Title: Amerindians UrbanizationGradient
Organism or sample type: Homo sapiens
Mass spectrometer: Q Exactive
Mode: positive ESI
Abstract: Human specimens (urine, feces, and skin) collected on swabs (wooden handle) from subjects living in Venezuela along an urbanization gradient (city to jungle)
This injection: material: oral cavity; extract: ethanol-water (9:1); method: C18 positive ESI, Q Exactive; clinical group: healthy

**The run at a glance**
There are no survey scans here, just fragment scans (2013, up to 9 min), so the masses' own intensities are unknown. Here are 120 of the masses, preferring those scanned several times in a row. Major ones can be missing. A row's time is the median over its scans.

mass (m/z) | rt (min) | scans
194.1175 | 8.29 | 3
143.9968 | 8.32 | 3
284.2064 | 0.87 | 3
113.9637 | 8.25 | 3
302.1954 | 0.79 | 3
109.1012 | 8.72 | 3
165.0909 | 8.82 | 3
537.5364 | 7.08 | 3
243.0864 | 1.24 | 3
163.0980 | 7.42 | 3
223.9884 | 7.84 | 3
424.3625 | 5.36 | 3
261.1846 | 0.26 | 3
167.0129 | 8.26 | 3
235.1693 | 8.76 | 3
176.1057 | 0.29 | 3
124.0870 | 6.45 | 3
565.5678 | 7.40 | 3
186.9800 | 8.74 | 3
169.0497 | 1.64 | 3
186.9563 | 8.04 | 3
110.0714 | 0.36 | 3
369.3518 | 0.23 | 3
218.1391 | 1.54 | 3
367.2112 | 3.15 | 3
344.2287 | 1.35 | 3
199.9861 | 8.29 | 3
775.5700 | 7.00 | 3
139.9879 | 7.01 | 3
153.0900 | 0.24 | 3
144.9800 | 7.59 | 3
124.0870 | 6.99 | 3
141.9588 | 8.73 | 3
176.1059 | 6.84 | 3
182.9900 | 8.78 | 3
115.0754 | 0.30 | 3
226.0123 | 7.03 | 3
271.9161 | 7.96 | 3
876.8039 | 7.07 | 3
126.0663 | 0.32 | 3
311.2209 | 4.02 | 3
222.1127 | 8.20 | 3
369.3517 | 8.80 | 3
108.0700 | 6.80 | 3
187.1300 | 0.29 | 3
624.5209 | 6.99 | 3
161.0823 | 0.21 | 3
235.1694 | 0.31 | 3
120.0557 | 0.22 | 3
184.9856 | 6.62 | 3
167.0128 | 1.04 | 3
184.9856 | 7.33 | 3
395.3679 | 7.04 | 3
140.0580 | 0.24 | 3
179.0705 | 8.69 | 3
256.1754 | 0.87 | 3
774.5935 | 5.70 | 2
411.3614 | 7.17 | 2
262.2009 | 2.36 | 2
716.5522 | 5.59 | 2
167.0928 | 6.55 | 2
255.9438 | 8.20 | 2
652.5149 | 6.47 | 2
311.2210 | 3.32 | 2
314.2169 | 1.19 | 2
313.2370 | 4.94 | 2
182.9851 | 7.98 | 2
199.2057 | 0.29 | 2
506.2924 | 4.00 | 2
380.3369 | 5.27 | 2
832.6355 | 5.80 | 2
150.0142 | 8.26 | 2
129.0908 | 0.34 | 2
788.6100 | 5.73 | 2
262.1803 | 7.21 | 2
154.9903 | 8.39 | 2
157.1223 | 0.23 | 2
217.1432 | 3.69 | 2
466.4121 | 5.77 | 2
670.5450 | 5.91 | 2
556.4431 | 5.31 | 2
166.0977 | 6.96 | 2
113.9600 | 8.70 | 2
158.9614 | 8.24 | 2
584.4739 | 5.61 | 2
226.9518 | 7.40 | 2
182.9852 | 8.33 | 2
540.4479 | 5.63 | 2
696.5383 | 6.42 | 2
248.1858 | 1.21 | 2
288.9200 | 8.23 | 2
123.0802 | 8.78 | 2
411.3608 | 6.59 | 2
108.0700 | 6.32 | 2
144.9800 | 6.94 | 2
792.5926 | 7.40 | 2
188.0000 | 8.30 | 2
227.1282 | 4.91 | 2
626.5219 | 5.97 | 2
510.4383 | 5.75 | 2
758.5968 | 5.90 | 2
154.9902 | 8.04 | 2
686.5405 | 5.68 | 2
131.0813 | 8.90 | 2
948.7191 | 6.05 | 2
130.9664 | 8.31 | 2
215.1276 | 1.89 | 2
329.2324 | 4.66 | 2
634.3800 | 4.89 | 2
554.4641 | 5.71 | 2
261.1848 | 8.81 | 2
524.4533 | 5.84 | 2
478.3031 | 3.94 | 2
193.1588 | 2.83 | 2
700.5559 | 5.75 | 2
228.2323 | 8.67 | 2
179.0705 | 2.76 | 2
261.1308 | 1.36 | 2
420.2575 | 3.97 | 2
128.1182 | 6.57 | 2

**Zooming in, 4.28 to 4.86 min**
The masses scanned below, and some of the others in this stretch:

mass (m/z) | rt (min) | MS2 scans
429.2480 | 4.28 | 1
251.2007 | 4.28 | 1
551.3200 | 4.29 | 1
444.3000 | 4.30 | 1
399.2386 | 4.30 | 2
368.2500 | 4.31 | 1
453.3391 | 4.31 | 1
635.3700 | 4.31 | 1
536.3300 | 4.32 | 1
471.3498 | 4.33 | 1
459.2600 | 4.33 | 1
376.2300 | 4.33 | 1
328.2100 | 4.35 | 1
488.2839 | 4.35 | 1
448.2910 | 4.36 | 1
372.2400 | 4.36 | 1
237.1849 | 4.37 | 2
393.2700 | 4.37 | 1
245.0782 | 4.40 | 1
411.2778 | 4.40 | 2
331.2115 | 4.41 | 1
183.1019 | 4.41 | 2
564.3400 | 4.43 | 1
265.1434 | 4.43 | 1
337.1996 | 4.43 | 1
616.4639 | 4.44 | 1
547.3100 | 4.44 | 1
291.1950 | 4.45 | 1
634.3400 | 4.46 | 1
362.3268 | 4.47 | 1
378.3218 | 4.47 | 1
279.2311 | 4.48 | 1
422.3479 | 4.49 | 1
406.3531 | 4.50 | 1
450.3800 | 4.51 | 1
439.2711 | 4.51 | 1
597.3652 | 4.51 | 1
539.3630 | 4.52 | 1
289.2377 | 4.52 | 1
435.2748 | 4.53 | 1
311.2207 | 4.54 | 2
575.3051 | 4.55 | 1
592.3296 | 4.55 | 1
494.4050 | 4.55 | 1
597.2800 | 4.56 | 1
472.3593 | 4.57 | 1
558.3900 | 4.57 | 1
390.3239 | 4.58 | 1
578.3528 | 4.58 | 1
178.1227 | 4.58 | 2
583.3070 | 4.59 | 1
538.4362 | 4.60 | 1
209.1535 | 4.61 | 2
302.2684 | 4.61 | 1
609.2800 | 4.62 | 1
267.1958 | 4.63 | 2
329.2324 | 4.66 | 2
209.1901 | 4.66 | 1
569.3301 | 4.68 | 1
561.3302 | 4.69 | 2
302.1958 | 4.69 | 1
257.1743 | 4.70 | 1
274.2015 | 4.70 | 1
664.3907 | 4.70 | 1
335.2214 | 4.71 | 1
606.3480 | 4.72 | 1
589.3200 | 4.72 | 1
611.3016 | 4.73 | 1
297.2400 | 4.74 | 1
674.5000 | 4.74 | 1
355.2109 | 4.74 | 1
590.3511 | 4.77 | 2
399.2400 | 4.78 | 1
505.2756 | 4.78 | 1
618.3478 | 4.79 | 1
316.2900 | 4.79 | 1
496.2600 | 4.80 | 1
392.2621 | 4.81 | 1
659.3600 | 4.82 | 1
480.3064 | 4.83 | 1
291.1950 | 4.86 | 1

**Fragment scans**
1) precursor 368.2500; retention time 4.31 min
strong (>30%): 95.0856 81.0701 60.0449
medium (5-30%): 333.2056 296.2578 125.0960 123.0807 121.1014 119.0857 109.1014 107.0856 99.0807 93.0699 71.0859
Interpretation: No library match. No formula scored well. By mass alone: 125.0960 C8H13O+, 123.0807 C8H11O+, 119.0857 C9H11+, 109.1014 C8H13+, 107.0856 C8H11+, 99.0807 C6H11O+, 95.0856 C7H11+, 93.0699 C7H9+, 81.0701 C6H9+, 71.0859 C5H11+, 60.0449 C2H6NO+.

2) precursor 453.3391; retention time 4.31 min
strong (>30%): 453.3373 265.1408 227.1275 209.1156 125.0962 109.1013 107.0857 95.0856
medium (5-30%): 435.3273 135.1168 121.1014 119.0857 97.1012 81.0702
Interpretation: Ion formula probably C30H45O3+. (p = 0.81).
Peaks:
  m/z 453.3373 precursor
  m/z 435.3273 C30H43O2+ (loss of H2O)
  m/z 135.1168 C10H15+
  m/z 125.0962 C8H13O+
  m/z 119.0857 C9H11+
  m/z 109.1013 C8H13+
  m/z 107.0857 C8H11+
  m/z 97.1012 C7H13+
  m/z 95.0856 C7H11+
  m/z 81.0702 C6H9+

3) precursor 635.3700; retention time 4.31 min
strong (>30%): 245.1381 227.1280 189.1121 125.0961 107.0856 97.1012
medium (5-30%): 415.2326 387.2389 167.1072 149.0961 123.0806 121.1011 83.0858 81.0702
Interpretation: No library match. Tentative formulas, best first: C35H56O8P+, score 0.31; C37H51N2O7+, score 0.11. By mass alone: 167.1072 C10H15O2+, 149.0961 C10H13O+, 125.0961 C8H13O+, 123.0806 C8H11O+, 107.0856 C8H11+, 97.1012 C7H13+, 83.0858 C6H11+, 81.0702 C6H9+.

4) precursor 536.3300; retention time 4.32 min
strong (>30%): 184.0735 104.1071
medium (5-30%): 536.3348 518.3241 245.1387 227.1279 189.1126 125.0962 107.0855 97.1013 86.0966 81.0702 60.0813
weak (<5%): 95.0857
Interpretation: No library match. No formula scored well. By mass alone: 125.0962 C8H13O+, 107.0855 C8H11+, 104.1071 C5H14NO+, 97.1013 C7H13+, 86.0966 C5H12N+, 81.0702 C6H9+, 60.0813 C3H10N+.

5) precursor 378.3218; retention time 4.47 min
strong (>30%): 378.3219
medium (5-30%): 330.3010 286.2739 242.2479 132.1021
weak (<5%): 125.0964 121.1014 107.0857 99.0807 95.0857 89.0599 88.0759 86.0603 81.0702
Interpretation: Ion C20H44NO5+, likely [M]+ of C20H44NO5; structure open. (p = 0.76).
Chance of each structure for C20H44NO5 [M]+:
  CCCCCCCCCCCC[N+](CCO)(CC(O)CO)CC(O)CO (in silico), p=15%
  something else, p=85%
Peaks:
  m/z 378.3219 precursor
  m/z 330.3010 C19H40NO3+ (loss of CH4O2)
  m/z 286.2739 C17H36NO2+ (loss of C3H8O3)
  m/z 242.2479 C15H32NO+
  m/z 132.1021 C6H14NO2+
  m/z 125.0964 C8H13O+
  m/z 107.0857 C8H11+
  m/z 99.0807 C6H11O+
  m/z 95.0857 C7H11+
  m/z 88.0759 C4H10NO+
  m/z 86.0603 C4H8NO+
  m/z 81.0702 C6H9+

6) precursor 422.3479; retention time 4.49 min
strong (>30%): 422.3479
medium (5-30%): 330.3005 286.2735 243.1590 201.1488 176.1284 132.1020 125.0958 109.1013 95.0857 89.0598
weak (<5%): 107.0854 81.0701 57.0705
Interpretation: Ion C22H48NO6+, likely [M]+ of C22H48NO6; structure open. (p = 0.76).
Chance of each structure for C22H48NO6 [M]+:
  CCCCCCCCCCCC[N+](CCOCCO)(CC(O)CO)CC(O)CO (in silico), p=11%
  something else, p=89%
Peaks:
  m/z 422.3479 precursor
  m/z 330.3005 C19H40NO3+ (loss of C3H8O3)
  m/z 286.2735 C17H36NO2+
  m/z 201.1488 C11H21O3+
  m/z 176.1284 C8H18NO3+
  m/z 132.1020 C6H14NO2+
  m/z 125.0958 C8H13O+
  m/z 109.1013 C8H13+
  m/z 107.0854 C8H11+
  m/z 95.0857 C7H11+
  m/z 81.0701 C6H9+
  m/z 57.0705 C4H9+

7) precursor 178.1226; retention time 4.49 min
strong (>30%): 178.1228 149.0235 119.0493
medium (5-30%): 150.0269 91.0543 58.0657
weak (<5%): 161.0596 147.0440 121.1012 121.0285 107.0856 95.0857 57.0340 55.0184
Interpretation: Ion C11H16NO+, likely [M]+ of C11H16NO; structure open.

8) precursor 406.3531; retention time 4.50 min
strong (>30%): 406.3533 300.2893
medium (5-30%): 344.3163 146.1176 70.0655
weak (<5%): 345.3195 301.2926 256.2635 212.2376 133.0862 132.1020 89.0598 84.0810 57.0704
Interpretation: Tentatively CCCCCCCCCCCCN(CCOCCO)CCOCCOCCO or a related isomer (C22H47NO5, [M+H]+). (p = 0.69). Likely class: Organonitrogen compounds.
Peaks:
  m/z 406.3533 precursor
  m/z 344.3163 C20H42NO3+ (loss of C2H6O2)
  m/z 300.2893 C18H38NO2+
  m/z 256.2635 C16H34NO+
  m/z 146.1176 C7H16NO2+
  m/z 132.1020 C6H14NO2+
  m/z 70.0655 C4H8N+

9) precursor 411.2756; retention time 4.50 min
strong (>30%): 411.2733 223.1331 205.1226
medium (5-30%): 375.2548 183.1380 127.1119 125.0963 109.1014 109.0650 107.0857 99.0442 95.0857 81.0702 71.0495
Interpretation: Ion C23H39O6+, likely [M+H]+ of C23H38O6; structure open. (p = 0.82).
Peaks:
  m/z 411.2733 precursor
  m/z 375.2548 C23H35O4+ (loss of 2 H2O)
  m/z 223.1331 C13H19O3+
  m/z 205.1226 C13H17O2+
  m/z 183.1380 C11H19O2+
  m/z 127.1119 C8H15O+
  m/z 125.0963 C8H13O+
  m/z 109.1014 C8H13+
  m/z 109.0650 C7H9O+
  m/z 107.0857 C8H11+
  m/z 99.0442 C5H7O2+
  m/z 95.0857 C7H11+
  m/z 81.0702 C6H9+
  m/z 71.0495 C4H7O+

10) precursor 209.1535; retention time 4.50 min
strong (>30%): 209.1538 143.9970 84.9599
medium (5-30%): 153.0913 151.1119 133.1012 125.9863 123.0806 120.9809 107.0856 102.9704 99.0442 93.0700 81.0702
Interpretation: Ion C13H21O2+, likely [M+H]+ of C13H20O2; structure open.

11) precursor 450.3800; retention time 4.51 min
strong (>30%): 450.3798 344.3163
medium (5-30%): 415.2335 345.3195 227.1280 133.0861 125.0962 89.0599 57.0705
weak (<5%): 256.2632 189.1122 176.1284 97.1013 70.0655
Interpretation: Ion formula probably C24H52NO6+. (p = 0.67).
Chance of each structure for C24H51NO6 [M+H]+:
  CCCCCCCCCCCCN(CCOCCOCCO)CCOCCOCCO, p=44%
  something else, p=56%
Peaks:
  m/z 450.3798 precursor
  m/z 344.3163 C20H42NO3+
  m/z 256.2632 C16H34NO+
  m/z 227.1280 C12H19O4+
  m/z 189.1122 C9H17O4+
  m/z 176.1284 C8H18NO3+
  m/z 125.0962 C8H13O+
  m/z 97.1013 C7H13+
  m/z 70.0655 C4H8N+
  m/z 57.0705 C4H9+

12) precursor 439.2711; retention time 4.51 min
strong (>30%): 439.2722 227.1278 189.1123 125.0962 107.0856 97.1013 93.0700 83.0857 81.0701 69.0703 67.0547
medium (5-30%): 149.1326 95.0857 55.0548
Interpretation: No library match. Tentative formulas, best first: C24H39O7+, score 0.31. By mass alone: 149.1326 C11H17+, 125.0962 C8H13O+, 107.0856 C8H11+, 97.1013 C7H13+, 95.0857 C7H11+, 93.0700 C7H9+, 83.0857 C6H11+, 81.0701 C6H9+, 69.0703 C5H9+, 67.0547 C5H7+, 55.0548 C4H7+.

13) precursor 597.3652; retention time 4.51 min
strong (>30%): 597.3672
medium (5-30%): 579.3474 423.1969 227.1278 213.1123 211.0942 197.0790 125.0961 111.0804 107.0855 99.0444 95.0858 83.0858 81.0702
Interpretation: [M+H]+ of C33H48N4O6; best candidate, uncertain: Stercobilinogen, CCC1C(=O)NC(Cc2[nH]c(Cc3[nH]c(CC4NC(=O)C(C)C4CC)c(C)c3CCC(=O)O)c(CCC(=O)O)c2C)C1C. A better scan would help confirm this. (p = 0.66).
Chance of each structure for C33H48N4O6 [M+H]+:
  Stercobilinogen, CCC1C(=O)NC(Cc2[nH]c(Cc3[nH]c(CC4NC(=O)C(C)C4CC)c(C)c3CCC(=O)O)c(CCC(=O)O)c2C)C1C, p=66%
  something else, p=34%
Peaks:
  m/z 597.3672 precursor
  m/z 227.1278 C12H19O4+
  m/z 213.1123 C11H17O4+
  m/z 197.0790 C8H11N3O3+•
  m/z 125.0961 C8H13O+
  m/z 111.0804 C7H11O+
  m/z 107.0855 C8H11+
  m/z 99.0444 C5H7O2+
  m/z 95.0858 C7H11+
  m/z 83.0858 C6H11+
  m/z 81.0702 C6H9+

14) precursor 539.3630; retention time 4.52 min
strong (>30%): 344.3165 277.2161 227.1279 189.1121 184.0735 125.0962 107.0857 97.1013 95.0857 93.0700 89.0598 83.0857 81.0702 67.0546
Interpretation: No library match. No formula scored well. By mass alone: 125.0962 C8H13O+, 107.0857 C8H11+, 97.1013 C7H13+, 95.0857 C7H11+, 93.0700 C7H9+, 89.0598 C4H9O2+, 83.0857 C6H11+, 81.0702 C6H9+, 67.0546 C5H7+.

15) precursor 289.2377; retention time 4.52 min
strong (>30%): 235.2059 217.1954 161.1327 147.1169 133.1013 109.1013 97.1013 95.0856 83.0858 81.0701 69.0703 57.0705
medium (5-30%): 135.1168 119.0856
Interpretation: Ion C16H33O4+, likely [M+H]+ of C16H32O4; structure open. (p = 0.99).
Chance of each structure for C16H32O4 [M+H]+:
  10,16-dihydroxyhexadecanoic acid, O=C(O)CCCCCCCCC(O)CCCCCCO, p=13%
  9,16-dihydroxy-palmitic acid, O=C(O)CCCCCCCC(O)CCCCCCCO, p=5%
  11,16-dihydroxyhexadecanoic acid, O=C(O)CCCCCCCCCC(O)CCCCCO, p=3%
  something else, p=79%
Peaks:
  m/z 235.2059 C16H27O+ (loss of 3 H2O)
  m/z 217.1954 C16H25+
  m/z 147.1169 C11H15+
  m/z 135.1168 C10H15+
  m/z 133.1013 C10H13+
  m/z 119.0856 C9H11+
  m/z 109.1013 C8H13+
  m/z 97.1013 C7H13+
  m/z 95.0856 C7H11+
  m/z 83.0858 C6H11+
  m/z 81.0701 C6H9+
  m/z 69.0703 C5H9+
  m/z 57.0705 C4H9+

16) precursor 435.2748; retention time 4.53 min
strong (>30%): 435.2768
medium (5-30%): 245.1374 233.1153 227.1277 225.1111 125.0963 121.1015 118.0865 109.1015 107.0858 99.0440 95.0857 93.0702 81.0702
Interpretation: Composition C25H39O6+; not identified further. A better scan would help confirm this. (p = 0.96).
Peaks:
  m/z 435.2768 precursor
  m/z 227.1277 C12H19O4+
  m/z 125.0963 C8H13O+
  m/z 109.1015 C8H13+
  m/z 107.0858 C8H11+
  m/z 99.0440 C5H7O2+
  m/z 95.0857 C7H11+
  m/z 93.0702 C7H9+
  m/z 81.0702 C6H9+

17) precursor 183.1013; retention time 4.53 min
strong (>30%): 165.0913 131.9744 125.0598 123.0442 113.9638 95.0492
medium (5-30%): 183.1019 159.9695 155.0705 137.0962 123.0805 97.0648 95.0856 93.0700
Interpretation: Ion C10H15O3+, likely [M+H]+ of C10H14O3; structure open. (p = 0.81).
Peaks:
  m/z 183.1019 precursor
  m/z 165.0913 C10H13O2+ (loss of H2O)
  m/z 155.0705 C8H11O3+ (loss of C2H4)
  m/z 137.0962 C9H13O+ (loss of CH2O2)
  m/z 125.0598 C7H9O2+ (loss of C3H6O)
  m/z 123.0805 C8H11O+ (loss of C2H4O2)
  m/z 123.0442 C7H7O2+ (loss of C3H8O)
  m/z 97.0648 C6H9O+ (loss of C4H6O2)
  m/z 95.0856 C7H11+ (loss of C3H4O3)
  m/z 95.0492 C6H7O+ (loss of C4H8O2)
  m/z 93.0700 C7H9+ (loss of C3H6O3)

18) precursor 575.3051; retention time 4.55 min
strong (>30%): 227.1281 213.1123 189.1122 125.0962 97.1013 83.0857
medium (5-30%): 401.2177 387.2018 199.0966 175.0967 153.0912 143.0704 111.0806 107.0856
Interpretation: Ion formula probably C28H47O12+.
Peaks:
  m/z 401.2177 C20H33O8+
  m/z 387.2018 C19H31O8+
  m/z 227.1281 C12H19O4+
  m/z 213.1123 C11H17O4+
  m/z 199.0966 C10H15O4+
  m/z 189.1122 C9H17O4+
  m/z 175.0967 C8H15O4+
  m/z 153.0912 C9H13O2+
  m/z 143.0704 C7H11O3+
  m/z 125.0962 C8H13O+
  m/z 111.0806 C7H11O+
  m/z 107.0856 C8H11+
  m/z 97.1013 C7H13+
  m/z 83.0857 C6H11+

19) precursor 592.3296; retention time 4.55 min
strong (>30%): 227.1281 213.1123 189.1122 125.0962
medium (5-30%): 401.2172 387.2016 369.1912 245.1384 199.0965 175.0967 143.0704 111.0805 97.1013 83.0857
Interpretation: Ion formula probably C28H50NO12+.
Peaks:
  m/z 401.2172 C20H33O8+
  m/z 387.2016 C19H31O8+
  m/z 369.1912 C19H29O7+
  m/z 245.1384 C12H21O5+
  m/z 227.1281 C12H19O4+
  m/z 213.1123 C11H17O4+
  m/z 199.0965 C10H15O4+
  m/z 189.1122 C9H17O4+
  m/z 175.0967 C8H15O4+
  m/z 143.0704 C7H11O3+
  m/z 125.0962 C8H13O+
  m/z 111.0805 C7H11O+
  m/z 97.1013 C7H13+
  m/z 83.0857 C6H11+

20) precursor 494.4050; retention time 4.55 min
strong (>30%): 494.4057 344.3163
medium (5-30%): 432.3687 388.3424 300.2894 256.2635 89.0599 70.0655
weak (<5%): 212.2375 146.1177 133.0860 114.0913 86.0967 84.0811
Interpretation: Ion C26H56NO7+, likely [M+H]+ of C26H55NO7; structure open. A better scan would help confirm this. (p = 0.76).
Peaks:
  m/z 494.4057 precursor
  m/z 432.3687 C24H50NO5+ (loss of C2H6O2)
  m/z 388.3424 C22H46NO4+
  m/z 344.3163 C20H42NO3+
  m/z 300.2894 C18H38NO2+
  m/z 256.2635 C16H34NO+
  m/z 212.2375 C14H30N+
  m/z 146.1177 C7H16NO2+
  m/z 114.0913 C6H12NO+
  m/z 86.0967 C5H12N+
  m/z 84.0811 C5H10N+
  m/z 70.0655 C4H8N+

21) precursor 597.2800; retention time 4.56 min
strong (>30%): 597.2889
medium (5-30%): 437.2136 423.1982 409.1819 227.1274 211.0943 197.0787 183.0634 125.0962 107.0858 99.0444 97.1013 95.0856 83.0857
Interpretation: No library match. No formula scored well. By mass alone: 125.0962 C8H13O+, 107.0858 C8H11+, 99.0444 C5H7O2+, 97.1013 C7H13+, 95.0856 C7H11+, 83.0857 C6H11+.

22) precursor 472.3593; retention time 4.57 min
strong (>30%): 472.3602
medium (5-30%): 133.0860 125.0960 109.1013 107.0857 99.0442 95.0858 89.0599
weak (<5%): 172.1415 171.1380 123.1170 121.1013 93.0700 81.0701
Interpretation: Ion formula probably C24H51NNaO6+. Another ion of the same compound would help confirm this. (p = 0.63).
Peaks:
  m/z 472.3602 precursor
  m/z 171.1380 C10H19O2+
  m/z 125.0960 C8H13O+
  m/z 123.1170 C9H15+
  m/z 109.1013 C8H13+
  m/z 107.0857 C8H11+
  m/z 99.0442 C5H7O2+
  m/z 95.0858 C7H11+
  m/z 93.0700 C7H9+
  m/z 81.0701 C6H9+

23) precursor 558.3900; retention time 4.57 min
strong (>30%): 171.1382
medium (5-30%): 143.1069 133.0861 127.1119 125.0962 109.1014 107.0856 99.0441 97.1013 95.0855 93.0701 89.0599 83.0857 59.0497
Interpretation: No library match. No formula scored well. By mass alone: 171.1382 C10H19O2+, 143.1069 C8H15O2+, 133.0861 C6H13O3+, 127.1119 C8H15O+, 125.0962 C8H13O+, 109.1014 C8H13+, 107.0856 C8H11+, 99.0441 C5H7O2+, 97.1013 C7H13+, 95.0855 C7H11+, 93.0701 C7H9+, 89.0599 C4H9O2+, 83.0857 C6H11+, 59.0497 C3H7O+.

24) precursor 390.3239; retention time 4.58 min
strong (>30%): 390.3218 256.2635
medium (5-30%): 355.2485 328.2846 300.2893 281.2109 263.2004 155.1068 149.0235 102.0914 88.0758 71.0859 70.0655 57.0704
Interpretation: Ion formula probably C21H44NO5+. (p = 0.75).
Peaks:
  m/z 390.3218 precursor
  m/z 328.2846 C19H38NO3+ (loss of C2H6O2)
  m/z 300.2893 C18H38NO2+ (loss of C3H6O3)
  m/z 256.2635 C16H34NO+
  m/z 155.1068 C9H15O2+
  m/z 102.0914 C5H12NO+
  m/z 88.0758 C4H10NO+
  m/z 71.0859 C5H11+
  m/z 70.0655 C4H8N+
  m/z 57.0704 C4H9+

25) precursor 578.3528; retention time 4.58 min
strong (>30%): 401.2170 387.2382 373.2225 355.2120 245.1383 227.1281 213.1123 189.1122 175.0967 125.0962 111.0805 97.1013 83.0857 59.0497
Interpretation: Ion formula probably C28H52NO11+.
Peaks:
  m/z 401.2170 C20H33O8+
  m/z 387.2382 C20H35O7+
  m/z 373.2225 C19H33O7+
  m/z 355.2120 C19H31O6+
  m/z 245.1383 C12H21O5+
  m/z 227.1281 C12H19O4+
  m/z 213.1123 C11H17O4+
  m/z 189.1122 C9H17O4+
  m/z 175.0967 C8H15O4+
  m/z 125.0962 C8H13O+
  m/z 111.0805 C7H11O+
  m/z 97.1013 C7H13+
  m/z 83.0857 C6H11+
  m/z 59.0497 C3H7O+

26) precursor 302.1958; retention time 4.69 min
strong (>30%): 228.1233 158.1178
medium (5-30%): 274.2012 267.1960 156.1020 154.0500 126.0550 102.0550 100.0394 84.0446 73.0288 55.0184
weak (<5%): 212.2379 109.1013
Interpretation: Ion C15H28NO5+, likely [M+H]+ of C15H27NO5; structure open. (p = 0.85).
Peaks:
  m/z 274.2012 C14H28NO4+ (loss of CO)
  m/z 228.1233 C11H18NO4+ (loss of C4H10O)
  m/z 158.1178 C8H16NO2+
  m/z 156.1020 C8H14NO2+
  m/z 154.0500 C7H8NO3+
  m/z 126.0550 C6H8NO2+
  m/z 109.1013 C8H13+
  m/z 102.0550 C4H8NO2+
  m/z 100.0394 C4H6NO2+
  m/z 84.0446 C4H6NO+
  m/z 73.0288 C3H5O2+
  m/z 55.0184 C3H3O+

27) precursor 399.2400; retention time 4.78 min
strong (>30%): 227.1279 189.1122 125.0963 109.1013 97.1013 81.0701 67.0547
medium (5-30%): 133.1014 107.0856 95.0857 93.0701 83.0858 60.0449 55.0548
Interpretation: Composition C21H35O7+; not identified further. Possibly formed in the source. (p = 0.96).
Peaks:
  m/z 227.1279 C12H19O4+
  m/z 189.1122 C9H17O4+
  m/z 133.1014 C10H13+
  m/z 125.0963 C8H13O+
  m/z 109.1013 C8H13+
  m/z 107.0856 C8H11+
  m/z 97.1013 C7H13+
  m/z 95.0857 C7H11+
  m/z 93.0701 C7H9+
  m/z 83.0858 C6H11+
  m/z 81.0701 C6H9+
  m/z 67.0547 C5H7+
  m/z 55.0548 C4H7+

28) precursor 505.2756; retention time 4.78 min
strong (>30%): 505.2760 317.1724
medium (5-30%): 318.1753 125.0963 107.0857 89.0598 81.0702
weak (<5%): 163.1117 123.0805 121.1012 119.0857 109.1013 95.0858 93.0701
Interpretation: Ion C26H42NaO8+, likely [M+Na]+ of C26H42O8; structure open. (p = 0.94).
Peaks:
  m/z 505.2760 precursor
  m/z 317.1724 C17H26NaO4+
  m/z 125.0963 C8H13O+
  m/z 107.0857 C8H11+
  m/z 95.0858 C7H11+
  m/z 89.0598 C4H9O2+
  m/z 81.0702 C6H9+

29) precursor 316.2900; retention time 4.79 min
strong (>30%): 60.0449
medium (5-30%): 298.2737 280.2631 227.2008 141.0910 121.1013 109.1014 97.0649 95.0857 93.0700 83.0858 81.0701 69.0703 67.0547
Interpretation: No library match. No formula scored well. By mass alone: 109.1014 C8H13+, 97.0649 C6H9O+, 95.0857 C7H11+, 93.0700 C7H9+, 83.0858 C6H11+, 81.0701 C6H9+, 69.0703 C5H9+, 67.0547 C5H7+, 60.0449 C2H6NO+.

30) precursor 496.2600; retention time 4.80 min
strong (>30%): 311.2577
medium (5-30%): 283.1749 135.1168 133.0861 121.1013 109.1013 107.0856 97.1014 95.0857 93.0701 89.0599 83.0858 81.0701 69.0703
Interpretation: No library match. No formula scored well. By mass alone: 135.1168 C10H15+, 133.0861 C6H13O3+, 109.1013 C8H13+, 107.0856 C8H11+, 97.1014 C7H13+, 95.0857 C7H11+, 93.0701 C7H9+, 89.0599 C4H9O2+, 83.0858 C6H11+, 81.0701 C6H9+, 69.0703 C5H9+.

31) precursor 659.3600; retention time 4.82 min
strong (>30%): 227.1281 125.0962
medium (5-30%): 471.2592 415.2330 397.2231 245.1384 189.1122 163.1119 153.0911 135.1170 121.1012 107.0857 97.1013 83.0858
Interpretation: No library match. Tentative formulas, best first: C40H51O8+, score 0.09. By mass alone: 163.1119 C11H15O+, 135.1170 C10H15+, 125.0962 C8H13O+, 107.0857 C8H11+, 97.1013 C7H13+, 83.0858 C6H11+.

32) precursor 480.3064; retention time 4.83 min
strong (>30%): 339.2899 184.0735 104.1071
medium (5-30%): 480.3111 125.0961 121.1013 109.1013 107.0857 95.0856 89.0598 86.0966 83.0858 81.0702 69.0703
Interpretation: Composition C23H47NO7P+; not identified further. (p = 1.00).
Peaks:
  m/z 480.3111 precursor
  m/z 339.2899 C21H39O3+
  m/z 184.0735 C5H15NO4P+
  m/z 125.0961 C8H13O+
  m/z 109.1013 C8H13+
  m/z 107.0857 C8H11+
  m/z 104.1071 C5H14NO+
  m/z 95.0856 C7H11+
  m/z 89.0598 C4H9O2+
  m/z 86.0966 C5H12N+
  m/z 83.0858 C6H11+
  m/z 81.0702 C6H9+
  m/z 69.0703 C5H9+

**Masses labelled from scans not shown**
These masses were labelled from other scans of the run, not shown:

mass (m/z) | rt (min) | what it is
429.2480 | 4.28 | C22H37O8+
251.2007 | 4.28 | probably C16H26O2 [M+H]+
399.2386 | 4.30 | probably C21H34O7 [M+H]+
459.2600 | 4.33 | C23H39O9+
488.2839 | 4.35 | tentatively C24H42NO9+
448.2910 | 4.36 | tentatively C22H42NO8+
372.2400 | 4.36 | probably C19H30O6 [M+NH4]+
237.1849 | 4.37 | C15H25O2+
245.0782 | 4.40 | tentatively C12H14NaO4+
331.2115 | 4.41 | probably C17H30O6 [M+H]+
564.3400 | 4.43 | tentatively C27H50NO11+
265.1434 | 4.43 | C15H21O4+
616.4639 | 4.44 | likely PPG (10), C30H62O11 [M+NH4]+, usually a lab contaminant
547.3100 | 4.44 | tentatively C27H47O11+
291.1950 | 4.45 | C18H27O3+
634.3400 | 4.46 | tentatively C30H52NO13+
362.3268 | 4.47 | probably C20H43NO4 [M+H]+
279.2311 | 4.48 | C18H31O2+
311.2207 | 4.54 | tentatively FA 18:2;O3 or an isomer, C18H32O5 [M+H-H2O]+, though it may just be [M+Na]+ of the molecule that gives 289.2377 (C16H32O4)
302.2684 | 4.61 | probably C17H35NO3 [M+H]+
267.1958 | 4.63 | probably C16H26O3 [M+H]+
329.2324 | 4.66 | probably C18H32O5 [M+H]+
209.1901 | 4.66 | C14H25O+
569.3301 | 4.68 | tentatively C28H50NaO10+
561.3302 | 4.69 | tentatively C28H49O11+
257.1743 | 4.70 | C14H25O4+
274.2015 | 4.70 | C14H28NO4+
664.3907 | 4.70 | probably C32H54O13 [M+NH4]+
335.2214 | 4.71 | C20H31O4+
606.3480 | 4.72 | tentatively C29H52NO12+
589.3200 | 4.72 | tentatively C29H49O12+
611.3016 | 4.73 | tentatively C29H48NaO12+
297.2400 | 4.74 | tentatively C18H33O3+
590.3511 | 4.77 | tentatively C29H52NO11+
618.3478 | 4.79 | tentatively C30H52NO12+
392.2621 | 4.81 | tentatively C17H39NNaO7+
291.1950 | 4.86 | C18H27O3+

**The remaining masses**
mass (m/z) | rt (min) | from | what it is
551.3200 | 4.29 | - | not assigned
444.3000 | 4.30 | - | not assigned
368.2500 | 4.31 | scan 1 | not assigned
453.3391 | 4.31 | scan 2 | tentatively C30H45O3+
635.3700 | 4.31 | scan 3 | not assigned
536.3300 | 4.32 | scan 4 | not assigned
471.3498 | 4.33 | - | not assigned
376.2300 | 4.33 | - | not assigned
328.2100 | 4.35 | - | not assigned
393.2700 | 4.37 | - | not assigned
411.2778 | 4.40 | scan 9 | probably C23H38O6 [M+H]+
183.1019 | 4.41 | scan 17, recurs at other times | probably C10H14O3 [M+H]+ (perhaps background, or a peak's tail)
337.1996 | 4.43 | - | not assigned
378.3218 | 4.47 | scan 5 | probably C20H44NO5 [M]+
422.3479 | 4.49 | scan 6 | probably C22H48NO6 [M]+
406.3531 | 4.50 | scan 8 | tentatively CCCCCCCCCCCCN(CCOCCO)CCOCCOCCO or an isomer, C22H47NO5 [M+H]+, usually a lab contaminant
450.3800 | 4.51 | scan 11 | tentatively C24H52NO6+
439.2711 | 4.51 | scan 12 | not assigned
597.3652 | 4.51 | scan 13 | tentatively Stercobilinogen, C33H48N4O6 [M+H]+
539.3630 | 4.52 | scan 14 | not assigned
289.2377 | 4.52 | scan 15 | probably C16H32O4 [M+H]+
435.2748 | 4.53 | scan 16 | probably C25H39O6+
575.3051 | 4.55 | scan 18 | tentatively C28H47O12+
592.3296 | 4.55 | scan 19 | tentatively C28H50NO12+
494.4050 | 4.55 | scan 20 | probably C26H55NO7 [M+H]+
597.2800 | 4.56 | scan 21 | not assigned
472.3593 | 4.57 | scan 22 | tentatively C24H51NNaO6+
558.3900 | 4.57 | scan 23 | not assigned
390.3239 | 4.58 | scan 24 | tentatively C21H44NO5+
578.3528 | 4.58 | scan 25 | tentatively C28H52NO11+
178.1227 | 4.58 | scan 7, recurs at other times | probably C11H16NO [M]+ (perhaps background, or a peak's tail)
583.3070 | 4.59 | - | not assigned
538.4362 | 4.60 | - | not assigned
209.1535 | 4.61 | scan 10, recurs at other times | probably C13H20O2 [M+H]+ (perhaps background, or a peak's tail)
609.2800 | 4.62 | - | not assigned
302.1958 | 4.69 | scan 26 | probably C15H27NO5 [M+H]+
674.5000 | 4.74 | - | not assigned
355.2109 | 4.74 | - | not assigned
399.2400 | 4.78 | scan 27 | C21H35O7+
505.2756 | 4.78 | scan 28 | probably C26H42O8 [M+Na]+
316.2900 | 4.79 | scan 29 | not assigned
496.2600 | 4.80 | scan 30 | not assigned
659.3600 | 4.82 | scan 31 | not assigned
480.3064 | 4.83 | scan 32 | C23H47NO7P+